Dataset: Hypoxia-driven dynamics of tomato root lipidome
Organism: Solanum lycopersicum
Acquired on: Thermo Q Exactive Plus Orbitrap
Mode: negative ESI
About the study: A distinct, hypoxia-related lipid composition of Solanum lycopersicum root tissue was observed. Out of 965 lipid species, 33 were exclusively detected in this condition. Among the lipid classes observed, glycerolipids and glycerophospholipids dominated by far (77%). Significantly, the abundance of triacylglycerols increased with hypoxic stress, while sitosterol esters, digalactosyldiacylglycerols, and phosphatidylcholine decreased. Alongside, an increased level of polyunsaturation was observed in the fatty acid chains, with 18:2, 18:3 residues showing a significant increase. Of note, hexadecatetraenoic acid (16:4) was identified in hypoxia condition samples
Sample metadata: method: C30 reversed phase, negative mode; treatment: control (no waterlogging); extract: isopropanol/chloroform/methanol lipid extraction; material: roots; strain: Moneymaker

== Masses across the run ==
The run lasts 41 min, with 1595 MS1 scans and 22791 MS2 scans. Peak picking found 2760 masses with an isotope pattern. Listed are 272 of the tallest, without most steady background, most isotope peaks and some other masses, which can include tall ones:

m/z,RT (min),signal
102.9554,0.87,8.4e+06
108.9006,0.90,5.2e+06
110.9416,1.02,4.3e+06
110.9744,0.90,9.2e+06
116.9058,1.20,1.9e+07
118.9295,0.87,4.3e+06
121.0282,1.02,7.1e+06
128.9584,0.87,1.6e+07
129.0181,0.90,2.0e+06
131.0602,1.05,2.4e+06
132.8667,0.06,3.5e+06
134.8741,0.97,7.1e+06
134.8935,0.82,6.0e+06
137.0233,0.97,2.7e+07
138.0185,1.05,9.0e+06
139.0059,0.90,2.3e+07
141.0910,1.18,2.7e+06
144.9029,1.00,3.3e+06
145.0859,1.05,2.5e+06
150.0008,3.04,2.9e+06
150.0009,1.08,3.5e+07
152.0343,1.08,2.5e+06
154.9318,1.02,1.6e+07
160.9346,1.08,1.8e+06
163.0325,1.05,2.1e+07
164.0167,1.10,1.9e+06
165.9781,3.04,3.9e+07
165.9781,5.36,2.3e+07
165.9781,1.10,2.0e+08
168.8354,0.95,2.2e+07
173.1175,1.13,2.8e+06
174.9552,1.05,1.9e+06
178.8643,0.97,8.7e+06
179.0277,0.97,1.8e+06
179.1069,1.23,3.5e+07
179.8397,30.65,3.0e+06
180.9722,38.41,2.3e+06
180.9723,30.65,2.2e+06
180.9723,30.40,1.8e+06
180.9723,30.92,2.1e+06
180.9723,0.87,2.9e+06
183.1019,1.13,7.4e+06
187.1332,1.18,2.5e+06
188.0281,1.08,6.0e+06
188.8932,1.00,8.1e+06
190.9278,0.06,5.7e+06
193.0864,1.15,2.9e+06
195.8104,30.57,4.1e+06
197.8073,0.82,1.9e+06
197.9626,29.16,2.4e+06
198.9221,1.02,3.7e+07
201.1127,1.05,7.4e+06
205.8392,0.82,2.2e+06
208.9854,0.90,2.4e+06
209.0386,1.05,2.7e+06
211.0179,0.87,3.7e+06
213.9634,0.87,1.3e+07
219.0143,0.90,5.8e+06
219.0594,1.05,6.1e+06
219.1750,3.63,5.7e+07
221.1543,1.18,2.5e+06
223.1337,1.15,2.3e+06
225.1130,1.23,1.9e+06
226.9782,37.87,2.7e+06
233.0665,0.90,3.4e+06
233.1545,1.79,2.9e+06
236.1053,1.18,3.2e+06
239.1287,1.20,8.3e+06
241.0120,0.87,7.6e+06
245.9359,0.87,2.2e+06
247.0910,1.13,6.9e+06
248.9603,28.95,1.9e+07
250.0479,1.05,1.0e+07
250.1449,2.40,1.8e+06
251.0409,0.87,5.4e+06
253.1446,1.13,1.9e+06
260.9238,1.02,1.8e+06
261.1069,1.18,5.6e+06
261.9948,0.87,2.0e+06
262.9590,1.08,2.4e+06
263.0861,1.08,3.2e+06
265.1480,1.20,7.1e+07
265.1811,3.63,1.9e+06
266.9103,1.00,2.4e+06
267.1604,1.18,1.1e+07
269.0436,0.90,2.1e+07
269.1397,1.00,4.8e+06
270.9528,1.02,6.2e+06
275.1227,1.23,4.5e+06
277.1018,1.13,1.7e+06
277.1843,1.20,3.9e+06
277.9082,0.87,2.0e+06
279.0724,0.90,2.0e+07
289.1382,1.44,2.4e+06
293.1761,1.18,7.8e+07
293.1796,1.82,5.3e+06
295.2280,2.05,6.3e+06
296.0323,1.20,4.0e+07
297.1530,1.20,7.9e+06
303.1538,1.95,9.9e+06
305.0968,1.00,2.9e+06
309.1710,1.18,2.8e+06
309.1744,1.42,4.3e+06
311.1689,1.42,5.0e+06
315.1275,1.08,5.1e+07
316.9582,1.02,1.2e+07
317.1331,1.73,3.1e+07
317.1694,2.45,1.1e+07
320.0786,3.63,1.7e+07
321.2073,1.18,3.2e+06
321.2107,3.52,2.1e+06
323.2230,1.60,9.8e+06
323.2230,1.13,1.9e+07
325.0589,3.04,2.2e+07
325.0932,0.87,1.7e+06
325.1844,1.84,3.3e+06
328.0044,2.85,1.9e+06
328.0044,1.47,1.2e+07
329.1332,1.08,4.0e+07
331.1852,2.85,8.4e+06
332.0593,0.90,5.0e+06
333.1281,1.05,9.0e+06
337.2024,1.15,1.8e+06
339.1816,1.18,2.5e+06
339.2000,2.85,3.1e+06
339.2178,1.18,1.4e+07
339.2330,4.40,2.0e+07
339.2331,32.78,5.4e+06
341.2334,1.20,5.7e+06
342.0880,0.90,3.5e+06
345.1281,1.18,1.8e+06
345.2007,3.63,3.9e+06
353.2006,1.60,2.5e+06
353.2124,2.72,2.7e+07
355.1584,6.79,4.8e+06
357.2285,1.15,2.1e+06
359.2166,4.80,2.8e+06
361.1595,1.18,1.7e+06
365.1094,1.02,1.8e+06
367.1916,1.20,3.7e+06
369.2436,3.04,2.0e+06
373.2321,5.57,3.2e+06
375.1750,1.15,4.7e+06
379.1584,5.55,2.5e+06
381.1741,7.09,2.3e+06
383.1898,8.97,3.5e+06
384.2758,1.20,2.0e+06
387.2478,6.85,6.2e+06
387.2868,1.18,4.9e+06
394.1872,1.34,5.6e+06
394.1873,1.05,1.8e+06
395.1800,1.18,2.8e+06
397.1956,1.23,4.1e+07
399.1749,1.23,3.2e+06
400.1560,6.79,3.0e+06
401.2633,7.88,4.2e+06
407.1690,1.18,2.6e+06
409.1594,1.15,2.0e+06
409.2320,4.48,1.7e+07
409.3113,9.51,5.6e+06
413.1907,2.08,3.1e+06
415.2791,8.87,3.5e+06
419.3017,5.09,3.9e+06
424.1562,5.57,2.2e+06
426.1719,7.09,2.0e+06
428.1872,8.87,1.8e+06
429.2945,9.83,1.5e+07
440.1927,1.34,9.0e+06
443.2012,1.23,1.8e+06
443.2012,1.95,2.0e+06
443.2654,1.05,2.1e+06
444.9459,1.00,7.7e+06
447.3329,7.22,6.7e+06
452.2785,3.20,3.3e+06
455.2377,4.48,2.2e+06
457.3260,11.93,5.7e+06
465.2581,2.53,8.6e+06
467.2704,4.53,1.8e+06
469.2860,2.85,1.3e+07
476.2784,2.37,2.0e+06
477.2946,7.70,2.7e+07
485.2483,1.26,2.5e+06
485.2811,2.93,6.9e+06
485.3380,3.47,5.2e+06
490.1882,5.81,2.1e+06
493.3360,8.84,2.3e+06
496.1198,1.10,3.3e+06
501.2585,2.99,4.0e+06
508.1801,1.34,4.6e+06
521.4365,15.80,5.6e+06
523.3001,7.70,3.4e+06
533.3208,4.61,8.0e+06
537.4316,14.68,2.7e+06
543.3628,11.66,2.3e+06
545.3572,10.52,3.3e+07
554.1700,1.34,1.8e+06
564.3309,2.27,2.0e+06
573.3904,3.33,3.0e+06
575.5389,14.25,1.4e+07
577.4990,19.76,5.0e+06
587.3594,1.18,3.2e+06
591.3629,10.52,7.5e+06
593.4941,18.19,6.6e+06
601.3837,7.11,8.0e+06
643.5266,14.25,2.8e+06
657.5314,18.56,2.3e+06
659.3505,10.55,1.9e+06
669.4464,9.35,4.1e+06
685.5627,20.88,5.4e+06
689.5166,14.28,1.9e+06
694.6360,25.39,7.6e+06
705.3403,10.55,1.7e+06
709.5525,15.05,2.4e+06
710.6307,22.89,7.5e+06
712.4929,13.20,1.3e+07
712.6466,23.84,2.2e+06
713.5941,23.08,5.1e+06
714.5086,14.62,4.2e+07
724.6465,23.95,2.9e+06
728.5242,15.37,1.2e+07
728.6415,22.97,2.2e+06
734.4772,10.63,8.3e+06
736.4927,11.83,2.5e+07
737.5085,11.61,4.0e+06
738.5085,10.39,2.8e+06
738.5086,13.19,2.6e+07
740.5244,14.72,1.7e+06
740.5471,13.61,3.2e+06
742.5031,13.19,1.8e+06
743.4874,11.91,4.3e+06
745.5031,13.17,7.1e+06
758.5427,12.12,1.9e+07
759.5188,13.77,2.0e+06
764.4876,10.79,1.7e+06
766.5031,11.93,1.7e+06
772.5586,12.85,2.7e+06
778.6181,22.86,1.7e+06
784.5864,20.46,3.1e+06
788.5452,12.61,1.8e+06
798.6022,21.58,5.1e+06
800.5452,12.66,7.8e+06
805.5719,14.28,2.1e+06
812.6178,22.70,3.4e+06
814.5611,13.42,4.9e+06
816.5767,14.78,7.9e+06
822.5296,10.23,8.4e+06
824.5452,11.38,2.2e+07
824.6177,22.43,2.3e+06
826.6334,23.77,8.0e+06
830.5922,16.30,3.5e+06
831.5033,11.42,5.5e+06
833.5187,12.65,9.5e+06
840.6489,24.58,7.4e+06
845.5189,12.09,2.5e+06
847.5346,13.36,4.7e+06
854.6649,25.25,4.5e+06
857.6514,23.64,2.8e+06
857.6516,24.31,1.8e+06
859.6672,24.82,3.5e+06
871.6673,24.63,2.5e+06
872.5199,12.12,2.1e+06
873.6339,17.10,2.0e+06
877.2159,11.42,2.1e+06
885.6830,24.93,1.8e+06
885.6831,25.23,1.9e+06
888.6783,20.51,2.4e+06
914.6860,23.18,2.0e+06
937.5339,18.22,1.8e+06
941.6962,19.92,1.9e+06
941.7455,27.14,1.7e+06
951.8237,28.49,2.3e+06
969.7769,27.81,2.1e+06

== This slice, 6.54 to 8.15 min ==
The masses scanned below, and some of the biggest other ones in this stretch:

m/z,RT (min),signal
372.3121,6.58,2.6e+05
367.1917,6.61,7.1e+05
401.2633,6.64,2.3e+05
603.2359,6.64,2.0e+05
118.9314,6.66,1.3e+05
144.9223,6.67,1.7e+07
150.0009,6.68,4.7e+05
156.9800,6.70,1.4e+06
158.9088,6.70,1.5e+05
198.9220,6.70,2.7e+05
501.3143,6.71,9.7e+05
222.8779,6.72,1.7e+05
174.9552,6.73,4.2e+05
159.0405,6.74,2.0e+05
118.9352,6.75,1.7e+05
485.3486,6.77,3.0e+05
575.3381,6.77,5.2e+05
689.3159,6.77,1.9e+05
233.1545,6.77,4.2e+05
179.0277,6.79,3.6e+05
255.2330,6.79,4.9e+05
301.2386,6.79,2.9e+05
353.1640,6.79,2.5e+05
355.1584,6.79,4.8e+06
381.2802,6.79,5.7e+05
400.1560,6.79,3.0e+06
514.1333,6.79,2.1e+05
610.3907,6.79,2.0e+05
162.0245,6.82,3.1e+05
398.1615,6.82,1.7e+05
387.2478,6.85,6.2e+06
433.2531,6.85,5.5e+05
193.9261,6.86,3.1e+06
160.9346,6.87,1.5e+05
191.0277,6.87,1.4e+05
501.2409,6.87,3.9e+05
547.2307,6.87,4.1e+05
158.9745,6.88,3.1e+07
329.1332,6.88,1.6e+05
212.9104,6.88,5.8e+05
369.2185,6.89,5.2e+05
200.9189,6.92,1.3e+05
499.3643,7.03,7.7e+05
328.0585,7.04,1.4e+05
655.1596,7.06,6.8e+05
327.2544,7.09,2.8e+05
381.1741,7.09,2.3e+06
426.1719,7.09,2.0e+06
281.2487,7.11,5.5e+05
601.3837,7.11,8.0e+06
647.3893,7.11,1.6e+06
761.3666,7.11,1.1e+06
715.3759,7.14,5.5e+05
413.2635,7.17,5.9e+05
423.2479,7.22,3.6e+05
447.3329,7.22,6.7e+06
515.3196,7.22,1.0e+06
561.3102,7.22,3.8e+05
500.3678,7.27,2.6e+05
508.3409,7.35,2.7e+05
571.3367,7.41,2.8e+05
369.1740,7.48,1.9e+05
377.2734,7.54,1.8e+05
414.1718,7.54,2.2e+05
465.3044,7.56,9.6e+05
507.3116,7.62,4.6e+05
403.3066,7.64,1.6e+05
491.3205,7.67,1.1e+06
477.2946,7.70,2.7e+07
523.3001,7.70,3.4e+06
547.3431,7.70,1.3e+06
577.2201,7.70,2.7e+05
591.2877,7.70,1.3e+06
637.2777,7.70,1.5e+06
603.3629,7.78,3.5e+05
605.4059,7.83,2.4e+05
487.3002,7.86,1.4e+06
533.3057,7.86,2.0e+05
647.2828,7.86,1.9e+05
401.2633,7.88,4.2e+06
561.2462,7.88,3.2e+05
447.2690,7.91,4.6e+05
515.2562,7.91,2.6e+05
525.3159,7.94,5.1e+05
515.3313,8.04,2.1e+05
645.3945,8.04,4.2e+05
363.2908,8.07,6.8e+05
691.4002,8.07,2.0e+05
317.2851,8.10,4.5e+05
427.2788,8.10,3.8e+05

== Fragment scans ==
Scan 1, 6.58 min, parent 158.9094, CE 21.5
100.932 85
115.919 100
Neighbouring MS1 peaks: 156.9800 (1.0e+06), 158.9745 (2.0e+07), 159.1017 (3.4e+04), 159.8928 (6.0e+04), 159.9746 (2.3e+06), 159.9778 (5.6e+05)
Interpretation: Likely inorganic or metal-containing ion. (p = 0.80) The spectrum may be mixed.

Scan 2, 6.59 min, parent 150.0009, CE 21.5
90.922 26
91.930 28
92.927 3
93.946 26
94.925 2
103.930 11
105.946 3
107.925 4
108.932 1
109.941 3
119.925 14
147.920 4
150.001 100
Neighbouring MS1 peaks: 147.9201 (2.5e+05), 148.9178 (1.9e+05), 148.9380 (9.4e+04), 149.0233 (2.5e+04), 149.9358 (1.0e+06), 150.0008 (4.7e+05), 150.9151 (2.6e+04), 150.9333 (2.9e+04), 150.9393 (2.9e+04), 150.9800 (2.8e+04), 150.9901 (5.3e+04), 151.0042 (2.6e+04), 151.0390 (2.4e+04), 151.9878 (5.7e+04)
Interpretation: Likely inorganic or metal-containing ion. (p = 0.80) The spectrum may be mixed.

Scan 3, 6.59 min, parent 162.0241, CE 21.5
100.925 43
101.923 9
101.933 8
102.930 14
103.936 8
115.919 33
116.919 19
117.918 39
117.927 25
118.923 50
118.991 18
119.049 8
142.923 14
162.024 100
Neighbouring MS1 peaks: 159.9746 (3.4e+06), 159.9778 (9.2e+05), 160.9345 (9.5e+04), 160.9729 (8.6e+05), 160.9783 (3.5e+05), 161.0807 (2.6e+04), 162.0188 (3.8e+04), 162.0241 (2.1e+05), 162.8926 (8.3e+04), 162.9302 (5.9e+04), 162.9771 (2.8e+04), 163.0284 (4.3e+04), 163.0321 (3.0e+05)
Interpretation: Likely inorganic or metal-containing ion. (p = 0.80)

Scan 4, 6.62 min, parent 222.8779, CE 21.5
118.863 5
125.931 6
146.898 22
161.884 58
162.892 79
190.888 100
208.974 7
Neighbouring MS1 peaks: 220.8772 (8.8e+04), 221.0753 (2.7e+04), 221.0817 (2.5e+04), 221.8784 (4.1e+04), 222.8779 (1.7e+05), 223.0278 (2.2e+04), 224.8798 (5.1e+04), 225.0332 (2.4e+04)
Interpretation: Likely inorganic or metal-containing ion. (p = 0.80)

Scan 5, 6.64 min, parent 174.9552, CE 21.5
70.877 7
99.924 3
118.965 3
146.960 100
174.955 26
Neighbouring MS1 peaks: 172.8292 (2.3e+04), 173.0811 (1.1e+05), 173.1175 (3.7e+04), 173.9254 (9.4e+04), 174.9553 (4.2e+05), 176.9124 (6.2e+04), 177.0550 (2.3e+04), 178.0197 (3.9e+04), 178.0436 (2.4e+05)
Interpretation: Likely inorganic or metal-containing ion. (p = 0.80)

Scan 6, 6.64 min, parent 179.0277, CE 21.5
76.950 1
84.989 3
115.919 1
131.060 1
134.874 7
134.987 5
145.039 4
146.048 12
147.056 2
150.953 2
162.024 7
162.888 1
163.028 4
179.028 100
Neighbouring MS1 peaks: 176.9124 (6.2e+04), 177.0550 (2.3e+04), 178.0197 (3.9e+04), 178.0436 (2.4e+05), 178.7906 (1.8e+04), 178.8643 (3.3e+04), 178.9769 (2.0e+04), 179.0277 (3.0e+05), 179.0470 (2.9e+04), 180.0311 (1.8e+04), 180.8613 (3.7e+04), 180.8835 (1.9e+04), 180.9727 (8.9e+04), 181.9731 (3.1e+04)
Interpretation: Losses from the precursor: H2S to 145.039.

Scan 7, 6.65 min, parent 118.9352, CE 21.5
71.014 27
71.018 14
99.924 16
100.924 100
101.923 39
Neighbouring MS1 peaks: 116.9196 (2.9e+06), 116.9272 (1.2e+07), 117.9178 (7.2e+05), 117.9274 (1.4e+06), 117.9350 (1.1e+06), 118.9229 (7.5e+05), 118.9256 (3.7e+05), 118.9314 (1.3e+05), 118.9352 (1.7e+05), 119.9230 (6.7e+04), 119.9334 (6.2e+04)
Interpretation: Likely inorganic or metal-containing ion. This scan alone may not settle the call. (p = 0.78) The spectrum may be mixed.

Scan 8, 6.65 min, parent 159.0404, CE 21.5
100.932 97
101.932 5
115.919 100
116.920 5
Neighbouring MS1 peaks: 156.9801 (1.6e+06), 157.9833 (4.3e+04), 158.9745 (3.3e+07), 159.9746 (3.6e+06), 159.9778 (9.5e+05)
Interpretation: Likely inorganic or metal-containing ion. (p = 0.80) The spectrum may be mixed.

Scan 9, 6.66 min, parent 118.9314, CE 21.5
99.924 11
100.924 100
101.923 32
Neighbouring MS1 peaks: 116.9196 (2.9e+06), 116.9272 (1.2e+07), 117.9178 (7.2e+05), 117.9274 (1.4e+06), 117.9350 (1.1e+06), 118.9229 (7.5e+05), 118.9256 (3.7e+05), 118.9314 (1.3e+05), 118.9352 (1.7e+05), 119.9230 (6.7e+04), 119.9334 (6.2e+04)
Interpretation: Likely inorganic or metal-containing ion. (p = 0.80) The spectrum may be mixed.

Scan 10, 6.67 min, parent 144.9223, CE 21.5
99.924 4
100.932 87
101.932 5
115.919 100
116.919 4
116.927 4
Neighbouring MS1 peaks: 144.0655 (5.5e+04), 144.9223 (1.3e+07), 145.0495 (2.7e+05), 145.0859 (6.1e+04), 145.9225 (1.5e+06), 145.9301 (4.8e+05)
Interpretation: Likely inorganic or metal-containing ion. (p = 0.80)

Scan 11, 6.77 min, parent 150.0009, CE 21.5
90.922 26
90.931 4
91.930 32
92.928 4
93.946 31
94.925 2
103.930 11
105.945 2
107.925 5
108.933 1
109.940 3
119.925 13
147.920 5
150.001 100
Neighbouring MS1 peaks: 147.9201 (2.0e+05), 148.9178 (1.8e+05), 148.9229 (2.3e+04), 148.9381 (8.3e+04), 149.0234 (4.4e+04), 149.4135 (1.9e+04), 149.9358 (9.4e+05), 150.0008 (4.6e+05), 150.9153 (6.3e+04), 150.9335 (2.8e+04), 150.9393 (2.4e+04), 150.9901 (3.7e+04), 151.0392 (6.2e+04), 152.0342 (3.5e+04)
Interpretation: Likely inorganic or metal-containing ion. (p = 0.80) The spectrum may be mixed.

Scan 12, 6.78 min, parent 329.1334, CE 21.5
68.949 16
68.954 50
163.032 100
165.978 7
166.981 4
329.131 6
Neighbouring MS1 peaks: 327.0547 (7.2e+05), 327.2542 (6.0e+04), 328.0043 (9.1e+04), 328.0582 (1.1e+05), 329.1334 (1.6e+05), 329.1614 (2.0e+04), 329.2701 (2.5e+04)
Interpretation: Best ion formula, uncertain: C18H21N2O2S-.

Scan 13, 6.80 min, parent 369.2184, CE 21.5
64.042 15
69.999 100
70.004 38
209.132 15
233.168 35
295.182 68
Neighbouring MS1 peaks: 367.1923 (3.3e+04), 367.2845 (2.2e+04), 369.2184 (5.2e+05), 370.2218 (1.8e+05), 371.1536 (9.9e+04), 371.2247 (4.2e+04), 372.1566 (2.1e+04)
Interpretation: Best ion formula, uncertain: C22H29N2O3-. This scan alone may not settle the call.

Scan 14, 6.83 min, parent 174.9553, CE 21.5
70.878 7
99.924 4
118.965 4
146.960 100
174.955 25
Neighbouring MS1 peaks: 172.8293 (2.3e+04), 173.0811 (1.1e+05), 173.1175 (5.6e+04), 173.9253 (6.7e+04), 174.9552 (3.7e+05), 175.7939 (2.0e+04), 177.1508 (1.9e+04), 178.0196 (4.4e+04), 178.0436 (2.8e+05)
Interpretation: Likely inorganic or metal-containing ion. (p = 0.80)

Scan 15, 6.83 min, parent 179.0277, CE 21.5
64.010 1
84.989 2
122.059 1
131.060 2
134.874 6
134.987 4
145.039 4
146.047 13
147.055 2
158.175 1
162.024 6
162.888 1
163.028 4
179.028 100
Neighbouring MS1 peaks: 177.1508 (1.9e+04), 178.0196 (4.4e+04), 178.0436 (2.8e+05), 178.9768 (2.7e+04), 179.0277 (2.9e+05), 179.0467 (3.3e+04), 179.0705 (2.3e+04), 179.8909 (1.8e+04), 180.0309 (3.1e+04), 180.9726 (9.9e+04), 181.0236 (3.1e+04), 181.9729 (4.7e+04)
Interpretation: Losses from the precursor: H2S to 145.039.

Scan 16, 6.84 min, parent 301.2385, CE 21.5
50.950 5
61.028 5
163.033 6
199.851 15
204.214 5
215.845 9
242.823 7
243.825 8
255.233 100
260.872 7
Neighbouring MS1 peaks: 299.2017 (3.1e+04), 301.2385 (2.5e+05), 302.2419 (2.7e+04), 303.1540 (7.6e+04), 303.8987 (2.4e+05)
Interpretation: Composition C17H33O4-; not identified further. (p = 1.00). Likely class: Fatty Acyls.
Annotated peaks:
255.233 C16H31O2- (loss of CH2O2)

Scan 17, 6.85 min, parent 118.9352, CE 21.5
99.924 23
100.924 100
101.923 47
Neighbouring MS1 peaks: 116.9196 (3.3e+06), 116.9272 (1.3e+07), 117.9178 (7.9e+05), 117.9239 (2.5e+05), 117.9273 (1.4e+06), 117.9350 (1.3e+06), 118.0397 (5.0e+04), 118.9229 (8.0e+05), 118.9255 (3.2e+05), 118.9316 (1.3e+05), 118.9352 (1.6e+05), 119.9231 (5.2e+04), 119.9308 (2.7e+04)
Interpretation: Likely inorganic or metal-containing ion. This scan alone may not settle the call. (p = 0.78) The spectrum may be mixed.

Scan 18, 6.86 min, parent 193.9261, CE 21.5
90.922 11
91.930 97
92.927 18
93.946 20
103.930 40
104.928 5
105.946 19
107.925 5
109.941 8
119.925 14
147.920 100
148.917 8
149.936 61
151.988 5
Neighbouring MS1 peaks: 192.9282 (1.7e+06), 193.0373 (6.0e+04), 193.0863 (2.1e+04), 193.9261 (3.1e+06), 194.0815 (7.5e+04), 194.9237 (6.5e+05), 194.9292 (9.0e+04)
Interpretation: Likely inorganic or metal-containing ion. (p = 0.80)

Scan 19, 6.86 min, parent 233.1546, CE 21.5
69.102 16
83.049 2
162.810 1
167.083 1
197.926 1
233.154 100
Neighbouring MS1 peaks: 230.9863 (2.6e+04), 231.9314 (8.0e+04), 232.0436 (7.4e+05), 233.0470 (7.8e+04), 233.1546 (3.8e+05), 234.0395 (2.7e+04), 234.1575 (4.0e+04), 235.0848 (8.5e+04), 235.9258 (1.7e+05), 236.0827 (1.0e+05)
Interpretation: Best ion formula, uncertain: C15H21O2-. This scan alone may not settle the call.

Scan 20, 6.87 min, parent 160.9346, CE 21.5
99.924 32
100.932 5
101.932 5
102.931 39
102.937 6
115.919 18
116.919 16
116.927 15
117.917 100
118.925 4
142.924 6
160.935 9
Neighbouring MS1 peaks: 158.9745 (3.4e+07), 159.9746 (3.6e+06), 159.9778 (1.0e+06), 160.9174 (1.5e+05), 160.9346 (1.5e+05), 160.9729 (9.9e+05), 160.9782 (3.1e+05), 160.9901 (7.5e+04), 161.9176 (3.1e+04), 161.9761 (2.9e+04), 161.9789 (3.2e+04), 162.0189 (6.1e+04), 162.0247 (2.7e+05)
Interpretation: Likely inorganic or metal-containing ion. (p = 0.80) The spectrum may be mixed.

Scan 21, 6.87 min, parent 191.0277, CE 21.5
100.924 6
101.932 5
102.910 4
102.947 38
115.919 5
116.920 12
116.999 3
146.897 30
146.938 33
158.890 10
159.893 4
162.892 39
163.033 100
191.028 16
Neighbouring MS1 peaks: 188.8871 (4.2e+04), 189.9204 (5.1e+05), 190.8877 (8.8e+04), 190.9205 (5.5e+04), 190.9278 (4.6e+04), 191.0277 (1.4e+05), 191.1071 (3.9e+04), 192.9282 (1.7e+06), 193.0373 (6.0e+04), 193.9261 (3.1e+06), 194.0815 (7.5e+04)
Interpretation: Likely inorganic or metal-containing ion. (p = 0.80) The spectrum may be mixed.

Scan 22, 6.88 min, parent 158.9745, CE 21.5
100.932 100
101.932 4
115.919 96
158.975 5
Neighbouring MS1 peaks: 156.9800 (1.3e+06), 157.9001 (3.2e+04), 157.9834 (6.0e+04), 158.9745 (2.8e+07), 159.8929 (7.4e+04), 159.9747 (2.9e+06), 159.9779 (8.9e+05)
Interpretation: Likely inorganic or metal-containing ion. (p = 0.80)

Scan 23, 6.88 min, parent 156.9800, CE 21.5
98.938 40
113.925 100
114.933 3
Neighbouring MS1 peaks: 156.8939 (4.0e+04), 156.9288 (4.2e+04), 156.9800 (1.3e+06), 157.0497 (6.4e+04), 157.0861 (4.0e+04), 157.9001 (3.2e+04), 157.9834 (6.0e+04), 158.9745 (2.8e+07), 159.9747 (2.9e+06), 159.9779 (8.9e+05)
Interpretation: Likely inorganic or metal-containing ion. (p = 0.80)

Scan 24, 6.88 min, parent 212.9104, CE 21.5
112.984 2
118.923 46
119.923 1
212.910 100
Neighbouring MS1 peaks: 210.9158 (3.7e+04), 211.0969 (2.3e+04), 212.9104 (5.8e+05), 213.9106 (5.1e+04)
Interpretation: Likely inorganic or metal-containing ion. (p = 0.80)

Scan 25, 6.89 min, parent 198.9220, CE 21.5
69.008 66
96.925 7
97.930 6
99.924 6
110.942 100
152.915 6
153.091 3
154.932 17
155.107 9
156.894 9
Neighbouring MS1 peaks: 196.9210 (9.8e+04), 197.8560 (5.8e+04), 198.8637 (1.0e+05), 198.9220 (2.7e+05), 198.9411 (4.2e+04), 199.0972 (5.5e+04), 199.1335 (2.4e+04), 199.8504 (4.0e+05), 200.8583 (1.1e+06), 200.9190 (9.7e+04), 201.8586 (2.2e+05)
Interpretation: Likely inorganic or metal-containing ion. (p = 0.80)

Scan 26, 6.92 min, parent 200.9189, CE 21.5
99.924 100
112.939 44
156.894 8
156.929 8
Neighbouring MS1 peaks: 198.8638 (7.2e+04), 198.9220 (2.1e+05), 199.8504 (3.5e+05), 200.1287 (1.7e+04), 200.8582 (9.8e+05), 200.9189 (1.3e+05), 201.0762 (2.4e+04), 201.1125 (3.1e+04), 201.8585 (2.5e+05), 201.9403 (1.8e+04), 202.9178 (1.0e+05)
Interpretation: Likely inorganic or metal-containing ion. (p = 0.80) The spectrum may be mixed.

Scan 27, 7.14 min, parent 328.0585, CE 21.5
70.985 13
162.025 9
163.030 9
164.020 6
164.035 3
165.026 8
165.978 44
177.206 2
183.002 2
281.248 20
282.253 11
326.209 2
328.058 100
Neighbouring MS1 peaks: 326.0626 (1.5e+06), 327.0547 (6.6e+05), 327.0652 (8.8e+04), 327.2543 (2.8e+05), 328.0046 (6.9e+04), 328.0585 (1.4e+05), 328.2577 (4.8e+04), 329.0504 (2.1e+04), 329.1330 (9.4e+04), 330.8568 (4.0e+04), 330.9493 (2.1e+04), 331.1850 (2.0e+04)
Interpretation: C16H14N3OS2-; most likely C16H15N3OS2 as [M-H]-. No structure assigned. (p = 0.70).
Annotated peaks:
165.026 C8H7NOS-•
165.978 C7H4NS2-
328.058 precursor

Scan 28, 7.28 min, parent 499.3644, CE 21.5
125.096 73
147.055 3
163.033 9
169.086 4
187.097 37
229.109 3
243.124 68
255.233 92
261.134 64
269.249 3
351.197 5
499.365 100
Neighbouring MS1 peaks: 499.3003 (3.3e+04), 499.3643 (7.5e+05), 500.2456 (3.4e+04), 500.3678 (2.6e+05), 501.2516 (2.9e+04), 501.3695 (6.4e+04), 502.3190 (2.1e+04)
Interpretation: Composition C28H51O7-; not identified further. (p = 1.00). Likely class: Glycerolipids.
Annotated peaks:
187.097 C9H15O4-
243.124 C12H19O5-
255.233 C16H31O2-
261.134 C12H21O6-
499.365 precursor

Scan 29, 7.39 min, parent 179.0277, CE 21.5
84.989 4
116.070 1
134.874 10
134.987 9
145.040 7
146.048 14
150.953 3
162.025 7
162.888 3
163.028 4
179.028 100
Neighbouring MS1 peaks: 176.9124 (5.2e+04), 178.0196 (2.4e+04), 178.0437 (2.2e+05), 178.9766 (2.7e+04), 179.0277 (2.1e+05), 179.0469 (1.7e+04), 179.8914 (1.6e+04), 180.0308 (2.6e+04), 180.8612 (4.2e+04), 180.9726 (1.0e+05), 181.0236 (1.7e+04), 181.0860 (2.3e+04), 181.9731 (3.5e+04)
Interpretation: Losses from the precursor: H2S to 145.040.

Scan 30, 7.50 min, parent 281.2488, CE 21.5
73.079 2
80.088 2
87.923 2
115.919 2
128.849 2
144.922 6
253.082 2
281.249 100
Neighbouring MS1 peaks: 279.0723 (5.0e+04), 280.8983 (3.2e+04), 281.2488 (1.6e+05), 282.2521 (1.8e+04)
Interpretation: Best ion formula, uncertain: C18H33O2-.

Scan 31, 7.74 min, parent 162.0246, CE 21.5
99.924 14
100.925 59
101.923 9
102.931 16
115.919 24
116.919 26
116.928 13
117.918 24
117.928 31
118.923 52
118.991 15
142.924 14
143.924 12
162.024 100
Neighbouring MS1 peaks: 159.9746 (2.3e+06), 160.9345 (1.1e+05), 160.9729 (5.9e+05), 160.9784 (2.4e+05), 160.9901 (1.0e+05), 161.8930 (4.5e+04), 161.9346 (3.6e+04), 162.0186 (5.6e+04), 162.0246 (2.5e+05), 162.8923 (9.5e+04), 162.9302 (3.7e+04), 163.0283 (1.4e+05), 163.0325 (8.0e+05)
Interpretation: Likely inorganic or metal-containing ion. (p = 0.80)

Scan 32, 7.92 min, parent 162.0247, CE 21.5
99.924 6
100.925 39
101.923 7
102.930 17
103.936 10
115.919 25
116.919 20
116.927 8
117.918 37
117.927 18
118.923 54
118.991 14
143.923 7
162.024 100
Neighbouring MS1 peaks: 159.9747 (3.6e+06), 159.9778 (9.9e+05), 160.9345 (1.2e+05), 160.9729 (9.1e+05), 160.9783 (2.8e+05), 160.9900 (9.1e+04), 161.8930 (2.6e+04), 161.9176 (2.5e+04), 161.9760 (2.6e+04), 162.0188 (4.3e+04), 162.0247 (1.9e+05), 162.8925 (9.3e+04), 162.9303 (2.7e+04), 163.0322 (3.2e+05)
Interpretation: Likely inorganic or metal-containing ion. (p = 0.80)

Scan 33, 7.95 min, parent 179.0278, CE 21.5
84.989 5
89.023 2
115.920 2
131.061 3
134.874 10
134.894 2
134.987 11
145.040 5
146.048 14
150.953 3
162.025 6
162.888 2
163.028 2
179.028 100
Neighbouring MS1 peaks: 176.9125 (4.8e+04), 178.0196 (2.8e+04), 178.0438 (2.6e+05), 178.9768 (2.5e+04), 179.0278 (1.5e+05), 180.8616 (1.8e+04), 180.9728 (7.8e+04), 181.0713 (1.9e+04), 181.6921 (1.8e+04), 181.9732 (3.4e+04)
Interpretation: Losses from the precursor: H2S to 145.040.

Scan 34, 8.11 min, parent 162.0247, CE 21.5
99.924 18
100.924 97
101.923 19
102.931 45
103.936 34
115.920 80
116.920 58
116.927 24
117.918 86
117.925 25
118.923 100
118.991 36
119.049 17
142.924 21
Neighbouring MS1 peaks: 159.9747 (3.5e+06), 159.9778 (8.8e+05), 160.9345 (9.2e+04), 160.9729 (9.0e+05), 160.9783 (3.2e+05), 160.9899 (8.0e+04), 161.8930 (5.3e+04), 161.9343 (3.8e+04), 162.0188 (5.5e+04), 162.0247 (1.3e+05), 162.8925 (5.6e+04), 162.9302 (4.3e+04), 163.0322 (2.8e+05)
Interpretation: Likely inorganic or metal-containing ion. (p = 0.80) The spectrum may be mixed.

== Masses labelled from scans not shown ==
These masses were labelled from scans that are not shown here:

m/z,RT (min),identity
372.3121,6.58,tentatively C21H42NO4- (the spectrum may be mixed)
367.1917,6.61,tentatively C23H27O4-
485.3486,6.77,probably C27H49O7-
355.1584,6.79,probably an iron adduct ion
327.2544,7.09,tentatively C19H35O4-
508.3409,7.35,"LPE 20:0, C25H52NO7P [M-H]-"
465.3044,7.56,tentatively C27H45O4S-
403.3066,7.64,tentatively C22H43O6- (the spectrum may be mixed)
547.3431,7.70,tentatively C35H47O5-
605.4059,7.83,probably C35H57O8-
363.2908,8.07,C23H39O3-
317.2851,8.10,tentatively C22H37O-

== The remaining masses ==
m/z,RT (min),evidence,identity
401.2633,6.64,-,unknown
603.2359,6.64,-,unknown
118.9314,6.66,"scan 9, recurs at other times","probably an inorganic or metal-containing ion (perhaps background, or a peak's tail)"
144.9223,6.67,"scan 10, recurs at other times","probably an inorganic or metal-containing ion (perhaps background, or a peak's tail)"
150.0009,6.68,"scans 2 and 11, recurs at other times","probably an inorganic or metal-containing ion (perhaps background, or a peak's tail)"
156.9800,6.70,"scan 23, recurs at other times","probably an inorganic or metal-containing ion (perhaps background, or a peak's tail)"
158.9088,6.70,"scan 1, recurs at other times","probably an inorganic or metal-containing ion (perhaps background, or a peak's tail)"
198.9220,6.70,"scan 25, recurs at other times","probably an inorganic or metal-containing ion (perhaps background, or a peak's tail)"
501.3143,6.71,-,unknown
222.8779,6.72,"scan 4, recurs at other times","probably an inorganic or metal-containing ion (perhaps background, or a peak's tail)"
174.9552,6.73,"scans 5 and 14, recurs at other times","probably an inorganic or metal-containing ion (perhaps background, or a peak's tail)"
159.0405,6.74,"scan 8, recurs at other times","probably an inorganic or metal-containing ion (perhaps background, or a peak's tail)"
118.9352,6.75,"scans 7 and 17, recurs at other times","probably an inorganic or metal-containing ion (perhaps background, or a peak's tail)"
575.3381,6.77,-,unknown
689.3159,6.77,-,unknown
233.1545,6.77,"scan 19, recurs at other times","tentatively C15H21O2- (perhaps background, or a peak's tail)"
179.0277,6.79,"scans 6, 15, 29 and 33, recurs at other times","unknown (perhaps background, or a peak's tail)"
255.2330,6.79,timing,probably an in-source fragment of the molecule that gives 301.2386 (C17H33O4-)
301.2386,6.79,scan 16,C17H33O4-
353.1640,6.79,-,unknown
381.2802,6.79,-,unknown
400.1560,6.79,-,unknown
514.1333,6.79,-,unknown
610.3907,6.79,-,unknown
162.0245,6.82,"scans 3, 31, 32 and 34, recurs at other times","probably an inorganic or metal-containing ion (perhaps background, or a peak's tail)"
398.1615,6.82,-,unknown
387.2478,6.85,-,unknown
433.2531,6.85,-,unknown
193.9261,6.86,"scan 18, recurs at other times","probably an inorganic or metal-containing ion (perhaps background, or a peak's tail)"
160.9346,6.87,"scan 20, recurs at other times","probably an inorganic or metal-containing ion (perhaps background, or a peak's tail)"
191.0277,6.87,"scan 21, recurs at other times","probably an inorganic or metal-containing ion (perhaps background, or a peak's tail)"
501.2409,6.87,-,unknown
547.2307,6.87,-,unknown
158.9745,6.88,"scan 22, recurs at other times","probably an inorganic or metal-containing ion (perhaps background, or a peak's tail)"
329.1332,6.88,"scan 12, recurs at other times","tentatively C18H21N2O2S- (perhaps background, or a peak's tail)"
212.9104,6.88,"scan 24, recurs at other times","probably an inorganic or metal-containing ion (perhaps background, or a peak's tail)"
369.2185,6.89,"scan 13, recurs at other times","tentatively C22H29N2O3- (perhaps background, or a peak's tail)"
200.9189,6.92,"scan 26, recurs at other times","probably an inorganic or metal-containing ion (perhaps background, or a peak's tail)"
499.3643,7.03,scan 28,C28H51O7-
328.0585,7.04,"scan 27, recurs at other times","probably C16H15N3OS2 [M-H]- (perhaps background, or a peak's tail)"
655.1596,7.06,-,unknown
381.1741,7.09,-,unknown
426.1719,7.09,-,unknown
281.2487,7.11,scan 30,tentatively C18H33O2-
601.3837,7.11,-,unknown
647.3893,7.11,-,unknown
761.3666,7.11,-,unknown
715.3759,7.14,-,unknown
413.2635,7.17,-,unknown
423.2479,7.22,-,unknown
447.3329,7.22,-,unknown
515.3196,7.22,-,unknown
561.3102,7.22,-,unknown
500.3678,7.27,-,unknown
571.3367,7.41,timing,probably [M+NO3]- of the molecule that gives 508.3409 (LPE 20:0)
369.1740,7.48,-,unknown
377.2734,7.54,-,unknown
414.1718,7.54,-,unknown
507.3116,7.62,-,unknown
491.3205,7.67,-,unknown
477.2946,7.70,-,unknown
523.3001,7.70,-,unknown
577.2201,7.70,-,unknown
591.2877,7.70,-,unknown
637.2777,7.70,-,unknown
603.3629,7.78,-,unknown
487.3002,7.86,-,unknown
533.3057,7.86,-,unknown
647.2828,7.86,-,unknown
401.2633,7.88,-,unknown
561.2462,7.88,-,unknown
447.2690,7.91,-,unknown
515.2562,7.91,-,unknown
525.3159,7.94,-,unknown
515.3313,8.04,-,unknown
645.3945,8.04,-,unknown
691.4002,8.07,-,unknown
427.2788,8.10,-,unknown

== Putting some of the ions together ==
- At 7.35 min, 2 masses probably come from one molecule, LPE 20:0 (C25H52NO7P): 508.3409 [M-H]- and 571.3367 [M+NO3]-.